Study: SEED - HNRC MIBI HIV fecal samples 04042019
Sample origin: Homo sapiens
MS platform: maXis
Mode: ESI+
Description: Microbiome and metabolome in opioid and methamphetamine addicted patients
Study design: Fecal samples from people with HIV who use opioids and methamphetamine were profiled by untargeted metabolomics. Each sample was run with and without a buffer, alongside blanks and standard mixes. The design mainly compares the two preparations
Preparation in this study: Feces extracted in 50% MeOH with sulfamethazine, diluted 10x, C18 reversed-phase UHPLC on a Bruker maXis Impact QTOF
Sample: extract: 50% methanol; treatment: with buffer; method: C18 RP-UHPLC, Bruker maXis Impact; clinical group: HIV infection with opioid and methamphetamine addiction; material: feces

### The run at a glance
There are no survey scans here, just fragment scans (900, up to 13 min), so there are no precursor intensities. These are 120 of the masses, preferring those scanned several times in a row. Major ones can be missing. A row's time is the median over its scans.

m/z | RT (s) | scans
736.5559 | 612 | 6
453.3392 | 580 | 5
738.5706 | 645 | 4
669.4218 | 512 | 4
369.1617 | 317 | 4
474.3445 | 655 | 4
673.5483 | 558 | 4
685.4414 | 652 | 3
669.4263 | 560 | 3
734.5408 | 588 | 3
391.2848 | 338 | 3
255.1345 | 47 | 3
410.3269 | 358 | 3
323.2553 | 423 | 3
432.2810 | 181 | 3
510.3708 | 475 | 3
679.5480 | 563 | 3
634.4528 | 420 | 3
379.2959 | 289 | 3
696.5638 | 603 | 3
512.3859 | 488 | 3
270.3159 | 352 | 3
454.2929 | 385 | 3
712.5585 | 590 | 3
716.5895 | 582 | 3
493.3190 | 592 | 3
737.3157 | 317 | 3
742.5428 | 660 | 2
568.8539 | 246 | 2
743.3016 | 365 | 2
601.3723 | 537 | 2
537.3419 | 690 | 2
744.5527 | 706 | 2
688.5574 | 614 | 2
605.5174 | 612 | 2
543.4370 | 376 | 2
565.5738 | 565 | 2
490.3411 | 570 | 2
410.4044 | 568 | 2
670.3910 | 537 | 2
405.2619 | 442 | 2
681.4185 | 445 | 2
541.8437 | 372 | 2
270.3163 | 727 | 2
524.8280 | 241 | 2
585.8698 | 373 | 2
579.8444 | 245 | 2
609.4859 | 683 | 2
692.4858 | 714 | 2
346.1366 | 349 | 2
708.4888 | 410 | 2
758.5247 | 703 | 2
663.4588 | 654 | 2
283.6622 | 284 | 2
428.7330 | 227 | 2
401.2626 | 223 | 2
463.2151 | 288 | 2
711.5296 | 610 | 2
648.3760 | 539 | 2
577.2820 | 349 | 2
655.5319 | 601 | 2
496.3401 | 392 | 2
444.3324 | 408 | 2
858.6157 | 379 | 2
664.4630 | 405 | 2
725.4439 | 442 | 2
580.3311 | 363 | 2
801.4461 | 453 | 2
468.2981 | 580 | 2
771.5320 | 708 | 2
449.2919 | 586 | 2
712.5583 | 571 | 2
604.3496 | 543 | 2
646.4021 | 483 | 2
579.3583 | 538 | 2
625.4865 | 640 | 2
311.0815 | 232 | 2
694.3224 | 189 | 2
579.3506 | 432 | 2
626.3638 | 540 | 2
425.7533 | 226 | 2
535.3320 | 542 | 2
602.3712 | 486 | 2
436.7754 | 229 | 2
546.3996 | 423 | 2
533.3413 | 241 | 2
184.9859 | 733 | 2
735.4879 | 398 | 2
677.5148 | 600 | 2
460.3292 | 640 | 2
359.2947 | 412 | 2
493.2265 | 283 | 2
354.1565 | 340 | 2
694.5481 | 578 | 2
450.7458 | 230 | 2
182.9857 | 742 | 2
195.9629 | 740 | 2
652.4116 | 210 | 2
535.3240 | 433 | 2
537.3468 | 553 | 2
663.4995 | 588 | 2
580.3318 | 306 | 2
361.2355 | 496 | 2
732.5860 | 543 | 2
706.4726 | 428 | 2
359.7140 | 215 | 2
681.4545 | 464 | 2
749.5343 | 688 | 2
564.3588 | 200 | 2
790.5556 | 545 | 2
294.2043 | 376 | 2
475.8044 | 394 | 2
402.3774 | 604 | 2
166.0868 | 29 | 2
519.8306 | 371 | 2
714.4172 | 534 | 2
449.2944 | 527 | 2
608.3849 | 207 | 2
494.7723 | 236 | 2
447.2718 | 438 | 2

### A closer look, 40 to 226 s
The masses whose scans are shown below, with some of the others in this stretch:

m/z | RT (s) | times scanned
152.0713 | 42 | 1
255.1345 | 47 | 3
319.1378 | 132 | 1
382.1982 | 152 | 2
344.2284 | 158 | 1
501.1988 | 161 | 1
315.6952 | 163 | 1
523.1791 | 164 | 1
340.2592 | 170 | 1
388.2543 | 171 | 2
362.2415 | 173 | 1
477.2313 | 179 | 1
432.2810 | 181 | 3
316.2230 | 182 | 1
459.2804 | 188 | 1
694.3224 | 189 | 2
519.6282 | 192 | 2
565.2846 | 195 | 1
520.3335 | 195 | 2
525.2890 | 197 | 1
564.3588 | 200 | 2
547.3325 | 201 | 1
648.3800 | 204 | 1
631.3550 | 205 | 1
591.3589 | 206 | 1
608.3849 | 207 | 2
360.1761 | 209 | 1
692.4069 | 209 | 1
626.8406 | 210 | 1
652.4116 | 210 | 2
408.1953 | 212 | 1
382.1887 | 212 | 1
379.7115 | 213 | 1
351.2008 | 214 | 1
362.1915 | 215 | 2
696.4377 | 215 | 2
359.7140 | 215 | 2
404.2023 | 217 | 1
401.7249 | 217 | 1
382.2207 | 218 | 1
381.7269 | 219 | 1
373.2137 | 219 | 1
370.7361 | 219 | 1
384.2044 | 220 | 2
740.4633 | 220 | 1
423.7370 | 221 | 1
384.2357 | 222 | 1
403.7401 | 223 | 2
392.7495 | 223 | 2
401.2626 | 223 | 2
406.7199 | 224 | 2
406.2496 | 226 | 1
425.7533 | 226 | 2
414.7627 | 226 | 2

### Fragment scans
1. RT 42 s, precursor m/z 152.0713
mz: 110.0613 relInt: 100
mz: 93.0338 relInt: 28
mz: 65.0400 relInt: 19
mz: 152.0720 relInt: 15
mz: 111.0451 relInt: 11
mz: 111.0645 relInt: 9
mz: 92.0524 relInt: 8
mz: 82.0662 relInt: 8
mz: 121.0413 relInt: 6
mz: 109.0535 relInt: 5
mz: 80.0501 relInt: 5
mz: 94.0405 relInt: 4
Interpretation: Likely Acetaminophen, CC(=O)Nc1ccc(O)cc1 (C8H9NO2, [M+H]+).
Chance of each structure for C8H9NO2 [M+H]+: Acetaminophen, CC(=O)Nc1ccc(O)cc1 89%; not listed 11%
Peak formulas, by exact mass: 80.0501: C5H6N+ (C3H4O2 lost); 82.0662: C5H8N+ (C3H2O2 lost); 93.0338: C6H5O+ (C2H5NO lost); 110.0613: C6H8NO+ (C2H2O lost); 111.0451: C6H7O2+ (C2H3N lost); 152.0720: C8H10NO2+ precursor

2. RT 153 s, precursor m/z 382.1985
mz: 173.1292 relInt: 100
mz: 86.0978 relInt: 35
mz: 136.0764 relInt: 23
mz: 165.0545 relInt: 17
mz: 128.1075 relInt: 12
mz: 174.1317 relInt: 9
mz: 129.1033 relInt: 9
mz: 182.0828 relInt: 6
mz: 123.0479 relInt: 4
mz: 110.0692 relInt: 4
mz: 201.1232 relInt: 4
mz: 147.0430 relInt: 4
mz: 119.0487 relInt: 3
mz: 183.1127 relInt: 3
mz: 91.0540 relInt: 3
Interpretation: Likely formula C18H27N3O6 ([M+H]+, ion C18H28N3O6+). Class: Polypeptides.
Chance of each structure for C18H27N3O6 [M+H]+: Ser-Leu-Tyr, CC(C)CC(NC(=O)C(N)CO)C(=O)NC(Cc1ccc(O)cc1)C(=O)O 6%; Ser-Ile-Tyr, CCC(C)C(NC(=O)C(N)CO)C(=O)NC(Cc1ccc(O)cc1)C(=O)O 4%; not listed 90%
Peak formulas, by exact mass: 86.0978: C5H12N+; 128.1075: C7H14NO+; 129.1033: C6H13N2O+; 136.0764: C8H10NO+; 165.0545: C9H9O3+; 173.1292: C8H17N2O2+; 182.0828: C9H12NO3+

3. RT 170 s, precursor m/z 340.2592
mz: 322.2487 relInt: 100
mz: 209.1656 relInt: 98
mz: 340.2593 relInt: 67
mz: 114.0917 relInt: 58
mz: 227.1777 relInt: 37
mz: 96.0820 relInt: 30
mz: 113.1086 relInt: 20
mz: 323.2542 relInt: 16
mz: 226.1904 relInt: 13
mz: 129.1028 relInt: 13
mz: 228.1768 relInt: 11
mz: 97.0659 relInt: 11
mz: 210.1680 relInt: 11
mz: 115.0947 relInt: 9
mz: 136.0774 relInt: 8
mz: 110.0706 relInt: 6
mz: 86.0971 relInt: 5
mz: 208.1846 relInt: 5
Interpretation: Likely O=C1CCCCCNC(=O)CCCCCNC(=O)CCCCCN1 (C18H33N3O3, [M+H]+). Class: Lactams.
Chance of each structure for C18H33N3O3 [M+H]+: O=C1CCCCCNC(=O)CCCCCNC(=O)CCCCCN1 73%; not listed 27%
Peak formulas, by exact mass: 86.0971: C5H12N+; 96.0820: C6H10N+; 97.0659: C6H9O+; 113.1086: C6H13N2+; 114.0917: C6H12NO+; 129.1028: C6H13N2O+; 209.1656: C12H21N2O+ (C6H13NO2 lost); 228.1768: C16H22N+; 322.2487: C18H32N3O2+ (H2O lost); 340.2593: C18H34N3O3+ precursor

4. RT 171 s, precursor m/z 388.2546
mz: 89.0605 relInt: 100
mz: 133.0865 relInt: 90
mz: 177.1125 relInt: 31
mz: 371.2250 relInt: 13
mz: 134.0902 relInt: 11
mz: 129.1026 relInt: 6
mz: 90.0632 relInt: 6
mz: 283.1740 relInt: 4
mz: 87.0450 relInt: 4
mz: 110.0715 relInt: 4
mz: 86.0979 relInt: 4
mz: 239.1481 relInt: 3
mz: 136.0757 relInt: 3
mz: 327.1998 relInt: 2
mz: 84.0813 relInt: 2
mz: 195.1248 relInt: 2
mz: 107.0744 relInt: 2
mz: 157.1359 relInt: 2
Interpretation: Likely Octaethylene glycol, OCCOCCOCCOCCOCCOCCOCCOCCO (C16H34O9, [M+NH4]+). Class: Organooxygen compounds.
Chance of each structure for C16H34O9 [M+NH4]+: Octaethylene glycol, OCCOCCOCCOCCOCCOCCOCCOCCO 88%; not listed 12%
Peak formulas, by exact mass: 87.0450: C4H7O2+; 89.0605: C4H9O2+; 133.0865: C6H13O3+; 177.1125: C8H17O4+

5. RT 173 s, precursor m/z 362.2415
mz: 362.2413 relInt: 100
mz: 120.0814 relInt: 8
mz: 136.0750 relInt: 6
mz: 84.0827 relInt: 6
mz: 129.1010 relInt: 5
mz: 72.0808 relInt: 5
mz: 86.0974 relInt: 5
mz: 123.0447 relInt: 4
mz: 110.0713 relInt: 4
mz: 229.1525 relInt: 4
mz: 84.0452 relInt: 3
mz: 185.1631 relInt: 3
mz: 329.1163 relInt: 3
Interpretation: Elutes with scan 3, and together they fit one molecule, C18H33N3O3, as [M+H]+ there and [M+Na]+ here. Likely O=C1CCCCCNC(=O)CCCCCNC(=O)CCCCCN1 (C18H33N3O3, [M+Na]+). Class: Lactams. Another ion of the same compound would help confirm this.
Peak formulas, by exact mass: 72.0808: C4H10N+; 84.0452: C4H6NO+; 86.0974: C5H12N+; 110.0713: C5H8N3+; 120.0814: C8H10N+; 123.0447: C7H7O2+; 229.1525: C9H22N2NaO3+ (C9H11N lost); 362.2413: C18H33N3NaO3+ precursor

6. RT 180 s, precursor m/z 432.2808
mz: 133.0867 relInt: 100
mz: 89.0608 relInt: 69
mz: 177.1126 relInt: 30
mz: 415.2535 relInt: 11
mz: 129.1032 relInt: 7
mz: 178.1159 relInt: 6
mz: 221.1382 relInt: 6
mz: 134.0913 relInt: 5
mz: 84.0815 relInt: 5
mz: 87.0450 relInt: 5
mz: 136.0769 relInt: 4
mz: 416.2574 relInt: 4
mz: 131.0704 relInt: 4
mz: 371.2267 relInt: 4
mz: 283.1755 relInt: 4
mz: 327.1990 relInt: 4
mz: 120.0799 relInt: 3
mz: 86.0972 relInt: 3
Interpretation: Likely Nonaethylene glycol, OCCOCCOCCOCCOCCOCCOCCOCCOCCO (C18H38O10, [M+NH4]+). Class: Organooxygen compounds.
Chance of each structure for C18H38O10 [M+NH4]+: Nonaethylene glycol, OCCOCCOCCOCCOCCOCCOCCOCCOCCO 86%; not listed 14%
Peak formulas, by exact mass: 87.0450: C4H7O2+; 89.0608: C4H9O2+; 131.0704: C6H11O3+; 133.0867: C6H13O3+; 177.1126: C8H17O4+; 415.2535: C18H39O10+ (NH3 lost)

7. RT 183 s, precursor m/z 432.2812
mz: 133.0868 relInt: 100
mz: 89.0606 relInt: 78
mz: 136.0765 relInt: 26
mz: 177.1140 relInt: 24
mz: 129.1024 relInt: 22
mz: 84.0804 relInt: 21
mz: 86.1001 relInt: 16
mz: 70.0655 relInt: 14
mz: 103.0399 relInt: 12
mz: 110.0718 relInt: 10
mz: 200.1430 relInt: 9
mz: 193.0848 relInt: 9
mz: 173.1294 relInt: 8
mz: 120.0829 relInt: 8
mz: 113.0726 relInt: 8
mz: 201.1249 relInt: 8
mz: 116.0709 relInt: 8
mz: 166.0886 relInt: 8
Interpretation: Best ion formula, uncertain: C18H42NO10+. This scan alone may not settle the call.
Peak formulas, by exact mass: 70.0655: C4H8N+; 84.0804: C5H10N+; 89.0606: C4H9O2+; 103.0399: C4H7O3+; 116.0709: C5H10NO2+; 133.0868: C6H13O3+; 136.0765: C8H10NO+

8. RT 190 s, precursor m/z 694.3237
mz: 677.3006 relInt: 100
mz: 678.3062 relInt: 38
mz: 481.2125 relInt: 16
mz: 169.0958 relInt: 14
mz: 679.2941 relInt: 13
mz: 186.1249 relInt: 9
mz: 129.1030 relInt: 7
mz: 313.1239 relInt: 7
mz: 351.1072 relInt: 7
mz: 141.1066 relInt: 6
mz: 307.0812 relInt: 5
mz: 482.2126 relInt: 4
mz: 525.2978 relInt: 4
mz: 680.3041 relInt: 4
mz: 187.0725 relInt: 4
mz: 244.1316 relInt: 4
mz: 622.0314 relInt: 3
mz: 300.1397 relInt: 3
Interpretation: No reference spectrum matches. Formula candidates: C39H44N5O7+ 0.20; C37H43F3N5O5+ 0.09. Mass differences fit NH3 to 677.3006. Small ions: 129.1030 C6H13N2O+.

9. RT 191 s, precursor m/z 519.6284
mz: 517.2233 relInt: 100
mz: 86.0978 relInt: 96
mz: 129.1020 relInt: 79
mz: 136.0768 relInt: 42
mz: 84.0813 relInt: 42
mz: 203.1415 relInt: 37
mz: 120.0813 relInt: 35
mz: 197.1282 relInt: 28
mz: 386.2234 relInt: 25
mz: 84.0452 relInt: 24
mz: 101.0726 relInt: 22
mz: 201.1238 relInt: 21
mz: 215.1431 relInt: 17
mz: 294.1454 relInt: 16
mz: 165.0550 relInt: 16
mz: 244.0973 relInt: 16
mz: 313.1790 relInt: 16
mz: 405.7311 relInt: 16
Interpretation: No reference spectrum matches. No formula scored well. Small ions: 136.0768 C8H10NO+, 120.0813 C8H10N+, 84.0813 C5H10N+, 84.0452 C4H6NO+.

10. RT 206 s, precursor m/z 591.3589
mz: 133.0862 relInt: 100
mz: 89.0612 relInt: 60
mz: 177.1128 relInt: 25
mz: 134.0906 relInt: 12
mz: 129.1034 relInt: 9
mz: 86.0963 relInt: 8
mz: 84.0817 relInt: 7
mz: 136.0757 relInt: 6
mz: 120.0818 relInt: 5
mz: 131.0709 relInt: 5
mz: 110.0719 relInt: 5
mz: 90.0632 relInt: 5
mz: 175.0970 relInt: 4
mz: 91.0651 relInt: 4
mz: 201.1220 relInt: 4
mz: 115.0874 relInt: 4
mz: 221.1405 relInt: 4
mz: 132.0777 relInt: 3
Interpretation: Likely HO-PEG13-OH, OCCOCCOCCOCCOCCOCCOCCOCCOCCOCCOCCOCCOCCO (C26H54O14, [M+H]+). Class: Organooxygen compounds. This scan alone may not settle the call.
Chance of each structure for C26H54O14 [M+H]+: HO-PEG13-OH, OCCOCCOCCOCCOCCOCCOCCOCCOCCOCCOCCOCCOCCO 87%; not listed 13%
Peak formulas, by exact mass: 131.0709: C6H11O3+; 133.0862: C6H13O3+; 175.0970: C8H15O4+; 177.1128: C8H17O4+

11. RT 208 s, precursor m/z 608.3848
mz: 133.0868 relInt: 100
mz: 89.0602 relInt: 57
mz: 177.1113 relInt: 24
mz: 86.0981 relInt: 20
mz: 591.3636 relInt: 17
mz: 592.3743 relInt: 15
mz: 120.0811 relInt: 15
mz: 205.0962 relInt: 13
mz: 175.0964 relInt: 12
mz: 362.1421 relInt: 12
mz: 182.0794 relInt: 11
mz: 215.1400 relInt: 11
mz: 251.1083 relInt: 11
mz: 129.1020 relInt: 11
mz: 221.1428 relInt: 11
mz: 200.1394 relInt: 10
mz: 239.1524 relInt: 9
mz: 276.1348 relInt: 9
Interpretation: Comes out with scan 10, and the two masses fit one molecule, C26H54O14, as [M+H]+ there and [M+NH4]+ here. Likely HO-PEG13-OH, OCCOCCOCCOCCOCCOCCOCCOCCOCCOCCOCCOCCOCCO (C26H54O14, [M+NH4]+). Class: Organooxygen compounds.
Chance of each structure for C26H54O14 [M+NH4]+: HO-PEG13-OH, OCCOCCOCCOCCOCCOCCOCCOCCOCCOCCOCCOCCOCCO 88%; not listed 12%
Peak formulas, by exact mass: 89.0602: C4H9O2+; 133.0868: C6H13O3+; 175.0964: C8H15O4+; 221.1428: C13H19NO2+•; 251.1083: C17H15O2+; 591.3636: C26H55O14+ (NH3 lost)

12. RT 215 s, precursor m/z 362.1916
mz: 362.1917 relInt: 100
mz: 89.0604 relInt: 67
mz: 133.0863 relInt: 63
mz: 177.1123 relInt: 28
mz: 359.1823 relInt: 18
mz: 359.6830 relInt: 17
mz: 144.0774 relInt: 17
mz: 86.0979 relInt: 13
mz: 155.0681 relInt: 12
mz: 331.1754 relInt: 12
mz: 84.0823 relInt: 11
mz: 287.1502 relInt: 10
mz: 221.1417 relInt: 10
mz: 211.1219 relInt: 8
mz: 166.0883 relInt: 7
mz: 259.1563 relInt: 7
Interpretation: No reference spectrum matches. No formula scored well. Small ions: 144.0774 C5H10N3O2+, 89.0604 C4H9O2+.

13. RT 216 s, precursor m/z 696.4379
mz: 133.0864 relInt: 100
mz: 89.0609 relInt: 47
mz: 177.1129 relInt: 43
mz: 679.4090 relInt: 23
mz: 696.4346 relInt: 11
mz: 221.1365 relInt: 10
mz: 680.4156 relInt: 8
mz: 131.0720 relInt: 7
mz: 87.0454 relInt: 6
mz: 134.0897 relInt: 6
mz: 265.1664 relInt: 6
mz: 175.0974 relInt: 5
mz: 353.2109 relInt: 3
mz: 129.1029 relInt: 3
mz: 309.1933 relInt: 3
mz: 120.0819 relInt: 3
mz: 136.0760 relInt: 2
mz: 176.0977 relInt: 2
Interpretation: Likely HO-PEG15-OH, OCCOCCOCCOCCOCCOCCOCCOCCOCCOCCOCCOCCOCCOCCOCCO (C30H62O16, [M+NH4]+). Class: Organooxygen compounds.
Chance of each structure for C30H62O16 [M+NH4]+: HO-PEG15-OH, OCCOCCOCCOCCOCCOCCOCCOCCOCCOCCOCCOCCOCCOCCOCCO 74%; not listed 26%
Peak formulas, by exact mass: 87.0454: C4H7O2+; 89.0609: C4H9O2+; 133.0864: C6H13O3+; 175.0974: C8H15O4+; 177.1129: C8H17O4+; 265.1664: C12H25O6+; 696.4346: C30H66NO16+ precursor

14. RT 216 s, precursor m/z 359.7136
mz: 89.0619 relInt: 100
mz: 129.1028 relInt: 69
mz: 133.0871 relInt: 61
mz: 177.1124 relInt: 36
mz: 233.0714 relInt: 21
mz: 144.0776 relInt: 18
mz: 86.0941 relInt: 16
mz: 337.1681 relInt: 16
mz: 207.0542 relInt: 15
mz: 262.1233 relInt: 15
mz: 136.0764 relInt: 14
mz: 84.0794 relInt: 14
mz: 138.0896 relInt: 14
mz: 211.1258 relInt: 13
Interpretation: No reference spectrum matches. No formula scored well. Small ions: 136.0764 C8H10NO+, 133.0871 C6H13O3+, 129.1028 C6H13N2O+.

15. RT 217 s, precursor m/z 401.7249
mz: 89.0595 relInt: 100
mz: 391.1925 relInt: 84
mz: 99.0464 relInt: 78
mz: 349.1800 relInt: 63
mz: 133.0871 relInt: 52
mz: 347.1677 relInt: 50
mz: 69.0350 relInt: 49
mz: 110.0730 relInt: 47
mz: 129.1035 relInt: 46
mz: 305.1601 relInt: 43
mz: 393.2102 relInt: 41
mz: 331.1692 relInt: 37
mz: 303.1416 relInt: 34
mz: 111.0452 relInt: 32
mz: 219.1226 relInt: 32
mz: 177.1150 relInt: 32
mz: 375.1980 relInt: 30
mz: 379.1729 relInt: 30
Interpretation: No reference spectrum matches. No formula scored well. Small ions: 133.0871 C6H13O3+, 129.1035 C6H13N2O+, 111.0452 C6H7O2+, 89.0595 C4H9O2+.

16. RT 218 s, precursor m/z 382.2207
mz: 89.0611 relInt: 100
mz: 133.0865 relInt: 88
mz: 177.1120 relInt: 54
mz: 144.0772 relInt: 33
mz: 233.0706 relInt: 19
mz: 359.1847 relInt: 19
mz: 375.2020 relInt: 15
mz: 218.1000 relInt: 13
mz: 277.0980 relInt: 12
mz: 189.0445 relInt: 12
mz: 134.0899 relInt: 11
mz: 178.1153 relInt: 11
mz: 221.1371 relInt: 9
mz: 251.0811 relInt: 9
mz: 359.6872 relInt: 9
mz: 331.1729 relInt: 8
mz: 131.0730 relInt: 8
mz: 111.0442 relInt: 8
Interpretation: Best ion formula, uncertain: C20H32NO6+. This scan alone may not settle the call.
Peak formulas, by exact mass: 89.0611: C4H9O2+; 111.0442: C6H7O2+; 133.0865: C6H13O3+; 177.1120: C8H17O4+

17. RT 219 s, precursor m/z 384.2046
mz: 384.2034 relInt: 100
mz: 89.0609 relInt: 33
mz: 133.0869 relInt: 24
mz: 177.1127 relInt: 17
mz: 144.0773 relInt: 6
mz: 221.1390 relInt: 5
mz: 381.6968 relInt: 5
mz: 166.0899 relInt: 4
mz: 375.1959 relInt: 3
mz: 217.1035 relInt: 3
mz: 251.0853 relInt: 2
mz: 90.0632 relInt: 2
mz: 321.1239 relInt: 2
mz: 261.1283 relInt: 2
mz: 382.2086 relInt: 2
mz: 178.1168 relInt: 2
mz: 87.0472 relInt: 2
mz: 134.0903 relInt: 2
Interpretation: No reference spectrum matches. No formula scored well. Small ions: 144.0773 C5H10N3O2+, 133.0869 C6H13O3+, 89.0609 C4H9O2+.

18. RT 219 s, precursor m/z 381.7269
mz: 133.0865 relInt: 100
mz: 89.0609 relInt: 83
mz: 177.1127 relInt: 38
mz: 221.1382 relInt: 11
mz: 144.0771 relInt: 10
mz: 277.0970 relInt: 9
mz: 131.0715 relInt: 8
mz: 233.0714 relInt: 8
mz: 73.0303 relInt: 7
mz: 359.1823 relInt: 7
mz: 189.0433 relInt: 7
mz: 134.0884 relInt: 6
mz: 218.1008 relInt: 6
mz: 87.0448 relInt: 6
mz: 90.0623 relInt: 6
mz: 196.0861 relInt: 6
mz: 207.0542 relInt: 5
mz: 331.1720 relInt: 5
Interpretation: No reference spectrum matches. No formula scored well. Small ions: 144.0771 C5H10N3O2+, 133.0865 C6H13O3+, 131.0715 C6H11O3+, 89.0609 C4H9O2+, 87.0448 C4H7O2+.

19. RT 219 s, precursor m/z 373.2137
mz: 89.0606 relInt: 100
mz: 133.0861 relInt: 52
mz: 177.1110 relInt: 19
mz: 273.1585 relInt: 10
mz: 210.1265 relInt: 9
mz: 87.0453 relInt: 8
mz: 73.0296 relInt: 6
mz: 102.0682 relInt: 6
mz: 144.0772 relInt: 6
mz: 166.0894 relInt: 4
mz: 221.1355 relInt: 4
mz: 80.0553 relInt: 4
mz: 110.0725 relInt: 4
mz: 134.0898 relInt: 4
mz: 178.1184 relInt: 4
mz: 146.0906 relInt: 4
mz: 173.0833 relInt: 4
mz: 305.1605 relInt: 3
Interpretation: Reads as magnesium adduct ion (MgC17H35NO4S+).

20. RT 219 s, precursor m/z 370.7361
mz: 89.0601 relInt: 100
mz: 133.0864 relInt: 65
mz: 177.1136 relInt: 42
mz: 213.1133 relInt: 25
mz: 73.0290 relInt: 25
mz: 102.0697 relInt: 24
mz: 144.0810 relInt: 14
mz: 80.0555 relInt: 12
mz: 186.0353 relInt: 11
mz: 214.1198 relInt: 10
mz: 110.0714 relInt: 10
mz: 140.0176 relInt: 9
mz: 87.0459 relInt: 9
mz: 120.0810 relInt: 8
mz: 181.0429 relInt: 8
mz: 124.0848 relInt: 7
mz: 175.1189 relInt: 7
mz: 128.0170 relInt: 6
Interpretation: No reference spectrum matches. No formula scored well. Small ions: 144.0810 C10H10N+, 120.0810 C8H10N+, 110.0714 C5H8N3+, 89.0601 C4H9O2+, 73.0290 C3H5O2+.

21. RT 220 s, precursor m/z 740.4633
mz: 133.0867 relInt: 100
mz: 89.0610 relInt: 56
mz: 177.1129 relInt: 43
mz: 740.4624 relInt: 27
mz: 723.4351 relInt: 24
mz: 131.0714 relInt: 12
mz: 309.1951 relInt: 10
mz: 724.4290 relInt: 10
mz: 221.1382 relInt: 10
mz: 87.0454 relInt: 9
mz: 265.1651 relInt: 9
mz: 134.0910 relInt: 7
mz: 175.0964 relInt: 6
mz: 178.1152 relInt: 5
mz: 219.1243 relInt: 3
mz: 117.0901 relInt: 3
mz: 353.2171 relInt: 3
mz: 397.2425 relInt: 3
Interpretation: Tentatively HO-PEG16-OH, OCCOCCOCCOCCOCCOCCOCCOCCOCCOCCOCCOCCOCCOCCOCCOCCO (C32H66O17, [M+NH4]+). Class: Organooxygen compounds.
Chance of each structure for C32H66O17 [M+NH4]+: HO-PEG16-OH, OCCOCCOCCOCCOCCOCCOCCOCCOCCOCCOCCOCCOCCOCCOCCOCCO 67%; not listed 33%
Peak formulas, by exact mass: 87.0454: C4H7O2+; 89.0610: C4H9O2+; 131.0714: C6H11O3+; 133.0867: C6H13O3+; 175.0964: C8H15O4+; 177.1129: C8H17O4+; 221.1382: C10H21O5+; 265.1651: C12H25O6+; 740.4624: C32H70NO17+ precursor

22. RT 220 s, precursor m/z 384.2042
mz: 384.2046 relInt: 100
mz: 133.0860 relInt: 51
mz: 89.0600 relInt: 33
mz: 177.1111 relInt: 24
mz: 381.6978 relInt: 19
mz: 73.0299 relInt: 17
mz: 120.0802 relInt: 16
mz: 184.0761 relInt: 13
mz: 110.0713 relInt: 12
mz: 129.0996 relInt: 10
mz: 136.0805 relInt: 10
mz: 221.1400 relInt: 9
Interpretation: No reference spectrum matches. No formula scored well. Small ions: 110.0713 C5H8N3+, 89.0600 C4H9O2+.

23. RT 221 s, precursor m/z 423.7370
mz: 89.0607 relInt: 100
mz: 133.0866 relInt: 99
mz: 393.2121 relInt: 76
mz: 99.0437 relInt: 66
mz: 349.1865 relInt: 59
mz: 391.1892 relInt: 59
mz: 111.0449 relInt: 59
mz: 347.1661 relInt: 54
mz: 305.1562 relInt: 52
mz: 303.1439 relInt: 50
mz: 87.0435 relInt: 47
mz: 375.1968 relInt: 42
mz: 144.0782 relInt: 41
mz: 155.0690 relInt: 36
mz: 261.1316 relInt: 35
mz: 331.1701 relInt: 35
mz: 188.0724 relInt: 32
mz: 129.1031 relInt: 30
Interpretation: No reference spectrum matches. No formula scored well. Small ions: 133.0866 C6H13O3+, 129.1031 C6H13N2O+, 111.0449 C6H7O2+, 89.0607 C4H9O2+.

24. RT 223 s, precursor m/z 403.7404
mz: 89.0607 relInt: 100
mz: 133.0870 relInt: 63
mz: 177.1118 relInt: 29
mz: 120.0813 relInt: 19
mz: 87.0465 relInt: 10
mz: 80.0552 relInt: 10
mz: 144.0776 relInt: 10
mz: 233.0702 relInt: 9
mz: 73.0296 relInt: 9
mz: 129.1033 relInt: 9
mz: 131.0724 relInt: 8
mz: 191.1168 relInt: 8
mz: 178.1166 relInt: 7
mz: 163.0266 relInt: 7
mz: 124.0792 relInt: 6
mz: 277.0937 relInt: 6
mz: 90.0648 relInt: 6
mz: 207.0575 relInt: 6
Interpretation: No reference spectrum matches. No formula scored well. Small ions: 133.0870 C6H13O3+, 129.1033 C6H13N2O+, 120.0813 C8H10N+, 89.0607 C4H9O2+.

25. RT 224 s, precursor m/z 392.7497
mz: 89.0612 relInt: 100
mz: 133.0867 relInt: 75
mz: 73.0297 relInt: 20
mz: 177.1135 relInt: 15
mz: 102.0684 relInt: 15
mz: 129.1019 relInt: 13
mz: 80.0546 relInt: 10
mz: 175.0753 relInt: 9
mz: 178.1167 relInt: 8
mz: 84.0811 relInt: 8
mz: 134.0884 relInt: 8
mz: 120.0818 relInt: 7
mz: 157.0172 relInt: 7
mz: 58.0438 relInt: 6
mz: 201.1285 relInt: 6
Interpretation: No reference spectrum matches. No formula scored well. Small ions: 133.0867 C6H13O3+, 120.0818 C8H10N+, 84.0811 C5H10N+.

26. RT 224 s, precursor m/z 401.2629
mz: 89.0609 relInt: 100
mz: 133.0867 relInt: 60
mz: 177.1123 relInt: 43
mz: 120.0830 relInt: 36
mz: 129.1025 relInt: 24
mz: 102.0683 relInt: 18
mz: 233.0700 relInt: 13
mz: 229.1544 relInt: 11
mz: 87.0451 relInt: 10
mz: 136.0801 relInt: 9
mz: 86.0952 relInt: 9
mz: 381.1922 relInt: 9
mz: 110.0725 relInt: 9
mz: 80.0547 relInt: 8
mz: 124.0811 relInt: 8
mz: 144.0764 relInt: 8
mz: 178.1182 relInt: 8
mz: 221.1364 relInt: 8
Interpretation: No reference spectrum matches. No formula scored well. Small ions: 133.0867 C6H13O3+, 89.0609 C4H9O2+, 87.0451 C4H7O2+.

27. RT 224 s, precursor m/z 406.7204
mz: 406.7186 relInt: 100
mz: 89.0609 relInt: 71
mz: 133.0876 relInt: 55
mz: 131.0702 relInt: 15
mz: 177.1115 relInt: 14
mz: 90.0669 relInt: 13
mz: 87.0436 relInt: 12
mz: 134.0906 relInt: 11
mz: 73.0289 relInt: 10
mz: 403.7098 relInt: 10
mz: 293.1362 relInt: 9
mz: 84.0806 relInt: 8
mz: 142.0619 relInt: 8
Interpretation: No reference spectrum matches. No formula scored well. Small ions: 89.0609 C4H9O2+, 87.0436 C4H7O2+, 84.0806 C5H10N+, 73.0289 C3H5O2+.

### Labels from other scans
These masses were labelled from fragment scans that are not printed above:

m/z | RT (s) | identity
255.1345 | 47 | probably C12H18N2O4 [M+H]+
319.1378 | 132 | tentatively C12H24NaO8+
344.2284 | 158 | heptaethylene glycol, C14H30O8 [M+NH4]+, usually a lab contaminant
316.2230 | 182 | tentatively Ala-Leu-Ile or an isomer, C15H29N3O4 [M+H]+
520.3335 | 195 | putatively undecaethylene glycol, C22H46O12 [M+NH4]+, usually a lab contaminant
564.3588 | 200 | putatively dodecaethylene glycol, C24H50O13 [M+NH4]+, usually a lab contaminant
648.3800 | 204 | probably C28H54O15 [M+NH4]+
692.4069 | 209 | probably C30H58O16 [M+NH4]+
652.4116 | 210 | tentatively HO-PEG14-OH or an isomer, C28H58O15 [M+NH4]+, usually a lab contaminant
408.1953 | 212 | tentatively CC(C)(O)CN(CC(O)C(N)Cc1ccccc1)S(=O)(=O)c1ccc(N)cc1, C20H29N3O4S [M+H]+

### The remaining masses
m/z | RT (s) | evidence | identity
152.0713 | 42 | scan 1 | likely Acetaminophen, C8H9NO2 [M+H]+
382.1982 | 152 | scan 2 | probably C18H27N3O6 [M+H]+
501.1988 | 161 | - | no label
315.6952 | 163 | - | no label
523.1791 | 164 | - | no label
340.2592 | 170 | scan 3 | likely O=C1CCCCCNC(=O)CCCCCNC(=O)CCCCCN1, C18H33N3O3 [M+H]+, usually a lab contaminant
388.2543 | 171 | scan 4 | likely Octaethylene glycol, C16H34O9 [M+NH4]+, usually a lab contaminant
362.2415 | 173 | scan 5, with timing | probably [M+Na]+ of the molecule that gives 340.2592 (likely O=C1CCCCCNC(=O)CCCCCNC(=O)CCCCCN1), usually a lab contaminant
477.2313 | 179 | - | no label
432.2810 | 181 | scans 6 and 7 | likely Nonaethylene glycol, C18H38O10 [M+NH4]+, usually a lab contaminant
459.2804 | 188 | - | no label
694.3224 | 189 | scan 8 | no label
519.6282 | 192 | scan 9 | no label
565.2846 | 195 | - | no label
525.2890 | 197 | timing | probably [M+Na]+ of the molecule that gives 520.3335 (putatively undecaethylene glycol), usually a lab contaminant
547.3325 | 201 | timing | probably [M+H]+ of the molecule that gives 564.3588 (putatively dodecaethylene glycol), usually a lab contaminant
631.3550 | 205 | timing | probably [M+H]+ of the molecule that gives 648.3800 (C28H54O15)
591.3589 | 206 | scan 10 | likely HO-PEG13-OH, C26H54O14 [M+H]+, usually a lab contaminant
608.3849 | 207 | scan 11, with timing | probably [M+NH4]+ of the molecule that gives 591.3589 (likely HO-PEG13-OH), usually a lab contaminant
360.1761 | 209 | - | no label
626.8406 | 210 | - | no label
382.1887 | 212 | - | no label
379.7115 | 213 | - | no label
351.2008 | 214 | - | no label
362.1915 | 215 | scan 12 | no label
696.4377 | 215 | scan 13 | likely HO-PEG15-OH, C30H62O16 [M+NH4]+, usually a lab contaminant
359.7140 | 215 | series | likely a PEG-type polymer or detergent, in a series 44.026 Da apart in neutral mass
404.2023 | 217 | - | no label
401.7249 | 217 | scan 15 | no label
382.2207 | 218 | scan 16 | tentatively C20H32NO6+
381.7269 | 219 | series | likely a PEG-type polymer or detergent, in a series 44.026 Da apart in neutral mass
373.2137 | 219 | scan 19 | probably a magnesium adduct ion
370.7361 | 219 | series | likely a PEG-type polymer or detergent, in a series 44.026 Da apart in neutral mass
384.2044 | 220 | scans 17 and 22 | no label
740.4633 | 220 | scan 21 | tentatively HO-PEG16-OH, C32H66O17 [M+NH4]+, usually a lab contaminant
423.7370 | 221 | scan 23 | no label
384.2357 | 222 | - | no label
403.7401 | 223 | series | likely a PEG-type polymer or detergent, in a series 44.026 Da apart in neutral mass
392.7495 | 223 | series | likely a PEG-type polymer or detergent, in a series 44.026 Da apart in neutral mass
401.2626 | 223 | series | likely a PEG-type polymer or detergent, in a series 44.026 Da apart in neutral mass
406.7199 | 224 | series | likely a PEG-type polymer or detergent, in a series 44.026 Da apart in neutral mass
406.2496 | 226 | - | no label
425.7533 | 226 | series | likely a PEG-type polymer or detergent, in a series 44.026 Da apart in neutral mass
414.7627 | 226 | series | likely a PEG-type polymer or detergent, in a series 44.026 Da apart in neutral mass

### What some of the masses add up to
- At 170 s, 2 masses probably come from one molecule, likely O=C1CCCCCNC(=O)CCCCCNC(=O)CCCCCN1 (C18H33N3O3), usually a lab contaminant: 340.2592 [M+H]+ and 362.2415 [M+Na]+.
- At 195 s, 2 masses probably come from one molecule, putatively undecaethylene glycol (C22H46O12), usually a lab contaminant: 520.3335 [M+NH4]+ and 525.2890 [M+Na]+.
- At 200 s, 2 masses probably come from one molecule, putatively dodecaethylene glycol (C24H50O13), usually a lab contaminant: 564.3588 [M+NH4]+ and 547.3325 [M+H]+.
- At 204 s, 2 masses probably come from one molecule, C28H54O15: 648.3800 [M+NH4]+ and 631.3550 [M+H]+.
- At 206 s, 2 masses probably come from one molecule, likely HO-PEG13-OH (C26H54O14), usually a lab contaminant: 591.3589 [M+H]+ and 608.3849 [M+NH4]+.